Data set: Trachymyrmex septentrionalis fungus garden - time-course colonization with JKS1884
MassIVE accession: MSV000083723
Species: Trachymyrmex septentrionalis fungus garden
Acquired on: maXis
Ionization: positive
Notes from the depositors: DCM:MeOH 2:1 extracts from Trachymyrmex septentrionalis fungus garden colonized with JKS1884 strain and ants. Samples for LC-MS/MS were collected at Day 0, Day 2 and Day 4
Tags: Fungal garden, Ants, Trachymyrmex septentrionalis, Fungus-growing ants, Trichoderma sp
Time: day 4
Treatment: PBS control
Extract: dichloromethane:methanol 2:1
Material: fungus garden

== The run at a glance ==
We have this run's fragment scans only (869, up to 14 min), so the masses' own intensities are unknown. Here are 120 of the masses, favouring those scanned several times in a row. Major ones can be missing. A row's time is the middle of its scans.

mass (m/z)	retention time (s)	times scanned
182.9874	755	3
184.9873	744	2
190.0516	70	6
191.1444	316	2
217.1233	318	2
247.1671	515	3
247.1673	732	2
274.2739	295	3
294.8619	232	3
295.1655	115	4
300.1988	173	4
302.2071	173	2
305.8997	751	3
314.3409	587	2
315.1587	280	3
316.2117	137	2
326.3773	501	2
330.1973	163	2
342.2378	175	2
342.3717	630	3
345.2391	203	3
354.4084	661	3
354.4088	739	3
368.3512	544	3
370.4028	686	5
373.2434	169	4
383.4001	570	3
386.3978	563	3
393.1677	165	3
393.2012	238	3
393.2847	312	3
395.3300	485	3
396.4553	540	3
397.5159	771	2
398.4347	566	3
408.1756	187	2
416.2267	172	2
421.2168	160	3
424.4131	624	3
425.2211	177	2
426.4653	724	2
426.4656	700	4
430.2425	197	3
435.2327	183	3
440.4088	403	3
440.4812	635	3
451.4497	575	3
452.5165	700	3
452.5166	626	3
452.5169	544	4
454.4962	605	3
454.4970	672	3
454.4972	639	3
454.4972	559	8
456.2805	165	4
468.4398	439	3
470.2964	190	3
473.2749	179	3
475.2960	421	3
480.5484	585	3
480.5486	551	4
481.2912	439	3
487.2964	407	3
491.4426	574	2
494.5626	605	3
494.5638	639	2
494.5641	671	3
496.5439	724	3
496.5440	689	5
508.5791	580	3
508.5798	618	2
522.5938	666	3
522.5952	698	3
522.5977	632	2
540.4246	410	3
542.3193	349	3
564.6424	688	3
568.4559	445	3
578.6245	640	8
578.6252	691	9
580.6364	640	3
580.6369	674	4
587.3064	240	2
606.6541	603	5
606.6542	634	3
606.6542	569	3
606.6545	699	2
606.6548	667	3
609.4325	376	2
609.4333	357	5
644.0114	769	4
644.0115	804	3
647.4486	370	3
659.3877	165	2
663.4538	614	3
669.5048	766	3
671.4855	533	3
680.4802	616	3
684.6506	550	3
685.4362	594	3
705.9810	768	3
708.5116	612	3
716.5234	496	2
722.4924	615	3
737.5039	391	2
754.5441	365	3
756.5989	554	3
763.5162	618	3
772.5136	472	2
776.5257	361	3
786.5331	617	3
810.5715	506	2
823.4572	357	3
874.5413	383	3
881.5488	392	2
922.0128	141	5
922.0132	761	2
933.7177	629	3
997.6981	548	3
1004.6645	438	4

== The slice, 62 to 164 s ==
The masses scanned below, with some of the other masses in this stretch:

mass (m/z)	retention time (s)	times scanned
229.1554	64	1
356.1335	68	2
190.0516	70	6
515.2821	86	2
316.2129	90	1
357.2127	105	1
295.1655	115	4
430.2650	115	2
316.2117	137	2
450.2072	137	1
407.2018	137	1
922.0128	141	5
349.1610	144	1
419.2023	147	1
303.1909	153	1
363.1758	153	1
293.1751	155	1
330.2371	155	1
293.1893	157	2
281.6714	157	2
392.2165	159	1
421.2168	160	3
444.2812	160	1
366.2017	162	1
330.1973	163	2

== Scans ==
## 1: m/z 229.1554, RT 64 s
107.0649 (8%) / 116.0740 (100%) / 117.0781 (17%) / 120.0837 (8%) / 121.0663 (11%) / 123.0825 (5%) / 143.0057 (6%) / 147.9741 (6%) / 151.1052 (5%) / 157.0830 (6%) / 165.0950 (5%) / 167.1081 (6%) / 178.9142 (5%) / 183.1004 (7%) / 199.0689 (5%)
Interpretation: Ion formula C11H21N2O3+; adduct and structure open. This scan alone may not settle the call. Much of the strong signal is not assigned to this ion.

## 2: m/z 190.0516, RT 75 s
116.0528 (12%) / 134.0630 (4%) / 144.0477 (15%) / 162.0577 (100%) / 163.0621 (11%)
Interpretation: Ion formula C7H12NO3S+; adduct and structure open. This scan alone may not settle the call.

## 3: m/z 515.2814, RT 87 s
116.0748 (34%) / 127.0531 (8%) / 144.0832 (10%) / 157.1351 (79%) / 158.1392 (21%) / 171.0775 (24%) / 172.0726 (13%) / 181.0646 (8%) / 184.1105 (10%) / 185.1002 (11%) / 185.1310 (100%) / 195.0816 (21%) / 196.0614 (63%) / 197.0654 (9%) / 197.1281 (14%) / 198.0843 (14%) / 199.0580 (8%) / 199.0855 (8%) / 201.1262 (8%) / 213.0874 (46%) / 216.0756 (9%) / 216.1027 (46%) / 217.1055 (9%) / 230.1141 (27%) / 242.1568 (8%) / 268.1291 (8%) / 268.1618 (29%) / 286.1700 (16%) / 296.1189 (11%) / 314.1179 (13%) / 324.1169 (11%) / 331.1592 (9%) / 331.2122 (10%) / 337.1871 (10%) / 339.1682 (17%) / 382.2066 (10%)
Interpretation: Fragments with one fitting formula: 157.1351 C8H17N2O+. No confident formula. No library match.

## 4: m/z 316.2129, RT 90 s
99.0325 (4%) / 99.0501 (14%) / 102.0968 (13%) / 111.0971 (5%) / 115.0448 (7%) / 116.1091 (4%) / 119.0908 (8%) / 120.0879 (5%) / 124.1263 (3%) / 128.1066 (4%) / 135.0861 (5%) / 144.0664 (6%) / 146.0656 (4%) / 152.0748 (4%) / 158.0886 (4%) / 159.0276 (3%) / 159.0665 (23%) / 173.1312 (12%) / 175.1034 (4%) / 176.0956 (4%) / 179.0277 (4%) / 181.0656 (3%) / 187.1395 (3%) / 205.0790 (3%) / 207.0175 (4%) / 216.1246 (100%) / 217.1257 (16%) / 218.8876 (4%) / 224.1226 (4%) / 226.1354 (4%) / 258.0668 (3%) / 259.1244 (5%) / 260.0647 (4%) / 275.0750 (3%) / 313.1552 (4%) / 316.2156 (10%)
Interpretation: [M+H]+ of C16H29NO5; best candidate, uncertain: COC(=O)CCC(=O)OCCN1C(C)(C)CC(O)CC1(C)C. This scan alone may not settle the call. Confidence 0.65.
Structure candidates for C16H29NO5 [M+H]+, most likely first: COC(=O)CCC(=O)OCCN1C(C)(C)CC(O)CC1(C)C (65%); C=C(CC(=O)OC)OOCCN1C(C)(C)CC(O)CC1(C)C (3%); not listed (32%)
Assigned peaks: 128.1066 C7H14NO+; 144.0664 C6H10NO3+; 159.0665 C7H11O4+; 216.1246 C10H18NO4+; 316.2156 C16H30NO5+ precursor

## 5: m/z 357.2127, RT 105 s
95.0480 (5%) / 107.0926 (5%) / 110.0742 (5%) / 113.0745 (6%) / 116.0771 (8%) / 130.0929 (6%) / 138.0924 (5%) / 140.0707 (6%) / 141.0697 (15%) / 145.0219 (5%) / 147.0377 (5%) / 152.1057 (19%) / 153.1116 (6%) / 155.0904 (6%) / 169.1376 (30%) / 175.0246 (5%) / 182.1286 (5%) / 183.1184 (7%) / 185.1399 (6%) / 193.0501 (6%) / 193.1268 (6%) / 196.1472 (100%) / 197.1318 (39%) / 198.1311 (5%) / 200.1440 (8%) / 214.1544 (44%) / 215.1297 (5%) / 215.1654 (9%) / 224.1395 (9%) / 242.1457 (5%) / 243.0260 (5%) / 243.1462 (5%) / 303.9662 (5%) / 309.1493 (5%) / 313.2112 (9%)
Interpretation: Tentative composition C16H29N4O5+. Confidence 0.58.
Structure candidates for C16H28N4O5 [M+H]+, most likely first: Leu-Gln-Pro, CC(C)CC(N)C(=O)NC(CCC(N)=O)C(=O)N1CCCC1C(=O)O (18%); not listed (82%)
Assigned peaks: 138.0924 C8H12NO+; 140.0707 C7H10NO2+; 141.0697 C11H9+; 152.1057 C7H12N4+•; 182.1286 C9H16N3O+; 183.1184 C14H15+; 185.1399 C8H17N4O+; 193.0501 C10H9O4+; 200.1440 C14H18N+; 215.1297 C11H19O4+; 215.1654 C12H23O3+; 224.1395 C11H18N3O2+; 243.1462 C10H19N4O3+

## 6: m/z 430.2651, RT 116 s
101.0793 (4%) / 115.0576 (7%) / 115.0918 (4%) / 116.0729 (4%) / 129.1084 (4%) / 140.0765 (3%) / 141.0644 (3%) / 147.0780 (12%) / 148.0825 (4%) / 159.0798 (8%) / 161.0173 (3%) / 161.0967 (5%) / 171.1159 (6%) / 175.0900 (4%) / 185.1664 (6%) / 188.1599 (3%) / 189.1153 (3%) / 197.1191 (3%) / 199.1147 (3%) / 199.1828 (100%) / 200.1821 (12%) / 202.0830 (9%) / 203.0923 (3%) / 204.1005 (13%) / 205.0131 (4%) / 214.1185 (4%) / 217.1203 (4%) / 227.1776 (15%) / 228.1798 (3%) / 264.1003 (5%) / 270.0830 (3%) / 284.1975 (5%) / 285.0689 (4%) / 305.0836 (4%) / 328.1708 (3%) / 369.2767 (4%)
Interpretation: Tentative composition C19H36N5O6+. Confidence 0.61.
Assigned peaks: 147.0780 C5H11N2O3+; 161.0967 C11H13O+; 185.1664 C10H21N2O+; 199.1828 C11H23N2O+; 202.0830 C7H12N3O4+; 227.1776 C12H23N2O2+; 284.1975 C14H26N3O3+

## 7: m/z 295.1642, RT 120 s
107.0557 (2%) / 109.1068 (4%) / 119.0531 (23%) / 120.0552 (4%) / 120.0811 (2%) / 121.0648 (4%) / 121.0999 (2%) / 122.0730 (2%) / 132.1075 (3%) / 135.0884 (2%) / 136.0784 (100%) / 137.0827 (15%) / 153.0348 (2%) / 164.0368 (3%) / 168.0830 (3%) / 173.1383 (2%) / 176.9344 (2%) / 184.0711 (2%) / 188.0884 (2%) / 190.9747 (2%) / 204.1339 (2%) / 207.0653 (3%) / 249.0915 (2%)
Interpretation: Ion formula C15H23N2O4+; adduct and structure open. This scan alone may not settle the call. Much of the strong signal is not assigned to this ion.

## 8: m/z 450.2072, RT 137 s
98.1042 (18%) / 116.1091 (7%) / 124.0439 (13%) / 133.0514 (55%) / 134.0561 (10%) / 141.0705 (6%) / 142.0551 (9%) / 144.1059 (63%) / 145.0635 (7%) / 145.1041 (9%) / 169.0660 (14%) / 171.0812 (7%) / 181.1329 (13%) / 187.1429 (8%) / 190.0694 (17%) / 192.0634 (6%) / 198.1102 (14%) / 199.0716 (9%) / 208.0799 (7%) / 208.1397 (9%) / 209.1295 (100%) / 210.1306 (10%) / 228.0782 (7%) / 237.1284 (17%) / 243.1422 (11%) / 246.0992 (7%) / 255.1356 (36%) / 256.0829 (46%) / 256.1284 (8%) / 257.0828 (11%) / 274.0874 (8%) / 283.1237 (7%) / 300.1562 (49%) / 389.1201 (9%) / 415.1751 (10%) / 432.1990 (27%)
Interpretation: Mass differences fit H2O to 432.1990. Fragments with one fitting formula: 141.0705 C11H9+. No confident formula. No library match.

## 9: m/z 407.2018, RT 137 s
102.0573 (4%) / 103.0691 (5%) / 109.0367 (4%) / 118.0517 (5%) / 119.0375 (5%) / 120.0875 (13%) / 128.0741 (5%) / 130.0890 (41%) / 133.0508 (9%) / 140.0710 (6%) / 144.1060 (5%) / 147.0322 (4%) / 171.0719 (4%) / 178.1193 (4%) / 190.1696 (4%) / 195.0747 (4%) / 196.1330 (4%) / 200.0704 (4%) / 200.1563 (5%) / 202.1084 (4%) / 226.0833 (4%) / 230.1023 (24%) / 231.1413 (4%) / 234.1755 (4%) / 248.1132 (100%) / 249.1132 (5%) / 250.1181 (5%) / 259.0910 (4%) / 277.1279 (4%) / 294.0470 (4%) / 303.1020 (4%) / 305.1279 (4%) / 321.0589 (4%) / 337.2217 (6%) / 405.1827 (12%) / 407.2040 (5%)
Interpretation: Tentative composition C17H31N2O9+. Confidence 0.58.
Assigned peaks: 133.0508 C5H9O4+; 140.0710 C7H10NO2+; 196.1330 C11H18NO2+; 202.1084 C9H16NO4+; 230.1023 C10H16NO5+; 248.1132 C10H18NO6+; 249.1132 C14H17O4+; 277.1279 C12H21O7+; 407.2040 C17H31N2O9+ precursor

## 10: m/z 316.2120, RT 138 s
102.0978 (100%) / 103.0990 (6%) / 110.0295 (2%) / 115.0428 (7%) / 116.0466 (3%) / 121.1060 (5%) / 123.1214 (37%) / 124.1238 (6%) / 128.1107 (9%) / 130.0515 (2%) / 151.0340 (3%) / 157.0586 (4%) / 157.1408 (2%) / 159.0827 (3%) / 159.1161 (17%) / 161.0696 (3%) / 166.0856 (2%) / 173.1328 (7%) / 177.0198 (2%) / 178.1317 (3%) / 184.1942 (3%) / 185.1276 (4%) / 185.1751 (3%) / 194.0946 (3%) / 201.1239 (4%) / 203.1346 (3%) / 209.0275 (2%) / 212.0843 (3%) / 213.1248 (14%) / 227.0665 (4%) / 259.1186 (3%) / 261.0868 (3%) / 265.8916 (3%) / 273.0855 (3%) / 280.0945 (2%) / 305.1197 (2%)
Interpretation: Ion formula C16H30NO5+; adduct and structure open. This scan alone may not settle the call. Much of the strong signal is not assigned to this ion.

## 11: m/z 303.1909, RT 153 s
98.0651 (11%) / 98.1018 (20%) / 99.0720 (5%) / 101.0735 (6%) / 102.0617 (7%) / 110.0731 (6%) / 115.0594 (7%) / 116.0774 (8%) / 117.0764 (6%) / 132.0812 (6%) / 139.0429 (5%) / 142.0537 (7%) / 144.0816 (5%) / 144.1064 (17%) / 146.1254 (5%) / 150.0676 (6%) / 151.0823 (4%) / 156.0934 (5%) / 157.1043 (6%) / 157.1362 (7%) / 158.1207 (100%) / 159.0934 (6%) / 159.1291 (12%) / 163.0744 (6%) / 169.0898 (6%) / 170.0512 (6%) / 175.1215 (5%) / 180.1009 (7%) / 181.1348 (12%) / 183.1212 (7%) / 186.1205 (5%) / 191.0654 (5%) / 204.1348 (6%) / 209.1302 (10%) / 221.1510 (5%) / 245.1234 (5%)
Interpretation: Tentative composition C14H27N2O5+. This scan alone may not settle the call. Much of the strong signal is not assigned to this ion.

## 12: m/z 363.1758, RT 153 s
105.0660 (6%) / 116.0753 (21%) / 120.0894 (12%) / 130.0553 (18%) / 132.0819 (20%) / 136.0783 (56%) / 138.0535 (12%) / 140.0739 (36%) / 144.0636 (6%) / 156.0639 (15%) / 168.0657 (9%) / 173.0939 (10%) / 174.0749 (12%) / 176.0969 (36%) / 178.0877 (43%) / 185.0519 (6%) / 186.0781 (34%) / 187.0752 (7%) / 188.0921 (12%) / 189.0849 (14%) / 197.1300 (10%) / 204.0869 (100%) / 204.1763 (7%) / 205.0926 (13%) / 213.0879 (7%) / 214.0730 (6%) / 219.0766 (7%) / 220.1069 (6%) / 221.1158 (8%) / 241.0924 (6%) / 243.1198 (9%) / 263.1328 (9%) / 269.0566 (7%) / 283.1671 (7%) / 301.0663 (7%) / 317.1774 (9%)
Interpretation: Fragments with one fitting formula: 132.0819 C9H10N+, 105.0660 C3H9N2O2+. No confident formula. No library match.

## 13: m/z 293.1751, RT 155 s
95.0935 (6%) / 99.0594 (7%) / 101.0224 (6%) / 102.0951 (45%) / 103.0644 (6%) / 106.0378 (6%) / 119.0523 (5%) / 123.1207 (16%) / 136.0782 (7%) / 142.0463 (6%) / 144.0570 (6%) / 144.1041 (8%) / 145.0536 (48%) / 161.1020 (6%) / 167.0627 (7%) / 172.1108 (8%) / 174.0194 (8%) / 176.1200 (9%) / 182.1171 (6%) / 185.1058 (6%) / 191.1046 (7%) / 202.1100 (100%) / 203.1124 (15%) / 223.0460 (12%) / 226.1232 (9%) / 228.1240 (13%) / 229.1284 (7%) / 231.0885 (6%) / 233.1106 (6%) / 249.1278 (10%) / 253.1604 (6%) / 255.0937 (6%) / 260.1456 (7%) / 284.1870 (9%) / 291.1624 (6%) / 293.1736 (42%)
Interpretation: Tentative composition C17H25O4+. This scan alone may not settle the call. Much of the strong signal is not assigned to this ion.

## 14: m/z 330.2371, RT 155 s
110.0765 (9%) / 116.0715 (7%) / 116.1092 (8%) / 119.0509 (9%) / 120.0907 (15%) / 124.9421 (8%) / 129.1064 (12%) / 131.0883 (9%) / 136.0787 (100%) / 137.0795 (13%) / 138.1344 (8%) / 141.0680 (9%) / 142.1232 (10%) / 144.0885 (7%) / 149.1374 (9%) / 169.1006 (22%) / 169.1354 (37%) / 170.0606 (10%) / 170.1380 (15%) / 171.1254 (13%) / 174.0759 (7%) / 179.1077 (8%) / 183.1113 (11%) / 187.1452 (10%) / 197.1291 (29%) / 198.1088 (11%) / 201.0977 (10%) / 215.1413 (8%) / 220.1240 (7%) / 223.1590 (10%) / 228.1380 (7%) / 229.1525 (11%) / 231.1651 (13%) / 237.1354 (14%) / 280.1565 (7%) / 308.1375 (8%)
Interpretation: Tentative composition C16H32N3O4+. This scan alone may not settle the call.

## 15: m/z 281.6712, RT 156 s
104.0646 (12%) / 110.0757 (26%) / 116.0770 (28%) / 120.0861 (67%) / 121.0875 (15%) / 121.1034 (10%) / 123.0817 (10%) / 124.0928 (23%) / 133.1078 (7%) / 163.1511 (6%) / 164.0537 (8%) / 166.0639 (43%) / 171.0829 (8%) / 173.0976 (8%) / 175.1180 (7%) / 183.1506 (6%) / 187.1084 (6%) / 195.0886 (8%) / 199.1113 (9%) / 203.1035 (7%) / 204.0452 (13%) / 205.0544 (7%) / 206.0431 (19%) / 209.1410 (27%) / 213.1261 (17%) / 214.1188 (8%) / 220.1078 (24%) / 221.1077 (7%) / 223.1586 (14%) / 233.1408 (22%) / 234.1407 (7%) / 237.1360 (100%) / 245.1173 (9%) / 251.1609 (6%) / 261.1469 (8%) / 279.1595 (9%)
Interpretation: No confident formula. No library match.

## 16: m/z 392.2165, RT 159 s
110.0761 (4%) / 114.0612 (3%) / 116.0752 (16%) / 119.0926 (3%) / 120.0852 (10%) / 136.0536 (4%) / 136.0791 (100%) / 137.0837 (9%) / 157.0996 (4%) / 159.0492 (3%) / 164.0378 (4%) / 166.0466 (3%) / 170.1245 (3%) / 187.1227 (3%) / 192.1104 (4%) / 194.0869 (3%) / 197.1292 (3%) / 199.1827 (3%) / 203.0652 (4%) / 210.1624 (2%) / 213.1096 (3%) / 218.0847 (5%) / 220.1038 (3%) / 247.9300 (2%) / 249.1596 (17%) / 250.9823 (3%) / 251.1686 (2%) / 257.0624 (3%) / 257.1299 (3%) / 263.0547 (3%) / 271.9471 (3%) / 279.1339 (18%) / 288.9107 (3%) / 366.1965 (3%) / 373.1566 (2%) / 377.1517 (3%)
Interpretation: Tentative composition C20H30N3O5+. Much of the strong signal is not assigned to this ion.

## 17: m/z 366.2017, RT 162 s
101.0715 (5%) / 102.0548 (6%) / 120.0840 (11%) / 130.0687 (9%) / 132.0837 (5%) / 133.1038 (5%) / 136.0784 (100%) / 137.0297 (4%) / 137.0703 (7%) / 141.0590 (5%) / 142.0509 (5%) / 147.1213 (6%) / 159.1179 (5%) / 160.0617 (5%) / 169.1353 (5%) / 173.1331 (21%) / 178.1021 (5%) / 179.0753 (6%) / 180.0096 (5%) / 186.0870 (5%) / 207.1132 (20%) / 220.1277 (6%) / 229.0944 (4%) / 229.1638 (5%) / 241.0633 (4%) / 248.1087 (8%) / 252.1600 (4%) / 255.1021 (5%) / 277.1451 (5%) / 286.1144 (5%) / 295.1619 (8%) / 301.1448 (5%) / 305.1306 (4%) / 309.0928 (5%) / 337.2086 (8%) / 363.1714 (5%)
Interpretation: Tentative composition C18H28N3O5+. Much of the strong signal is not assigned to this ion.

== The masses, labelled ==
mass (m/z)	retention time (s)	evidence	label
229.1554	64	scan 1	probably C11H21N2O3+ (the spectrum may be mixed)
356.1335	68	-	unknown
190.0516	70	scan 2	probably C7H12NO3S+
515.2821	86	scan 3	unknown
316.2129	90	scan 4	tentatively COC(=O)CCC(=O)OCCN1C(C)(C)CC(O)CC1(C)C, C16H29NO5 [M+H]+, usually a lab contaminant
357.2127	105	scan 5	tentatively C16H29N4O5+
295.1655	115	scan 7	probably C15H23N2O4+ (the spectrum may be mixed)
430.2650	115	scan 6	tentatively C19H36N5O6+
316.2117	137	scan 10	probably C16H30NO5+ (the spectrum may be mixed)
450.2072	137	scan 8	unknown
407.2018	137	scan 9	tentatively C17H31N2O9+
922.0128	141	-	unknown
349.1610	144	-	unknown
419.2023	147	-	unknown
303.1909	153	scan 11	tentatively C14H27N2O5+ (the spectrum may be mixed)
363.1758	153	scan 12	unknown
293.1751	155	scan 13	tentatively C17H25O4+ (the spectrum may be mixed)
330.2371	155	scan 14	tentatively C16H32N3O4+
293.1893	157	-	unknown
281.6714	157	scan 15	unknown
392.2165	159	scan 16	tentatively C20H30N3O5+ (the spectrum may be mixed)
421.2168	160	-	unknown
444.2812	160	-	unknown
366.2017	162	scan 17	tentatively C18H28N3O5+ (the spectrum may be mixed)
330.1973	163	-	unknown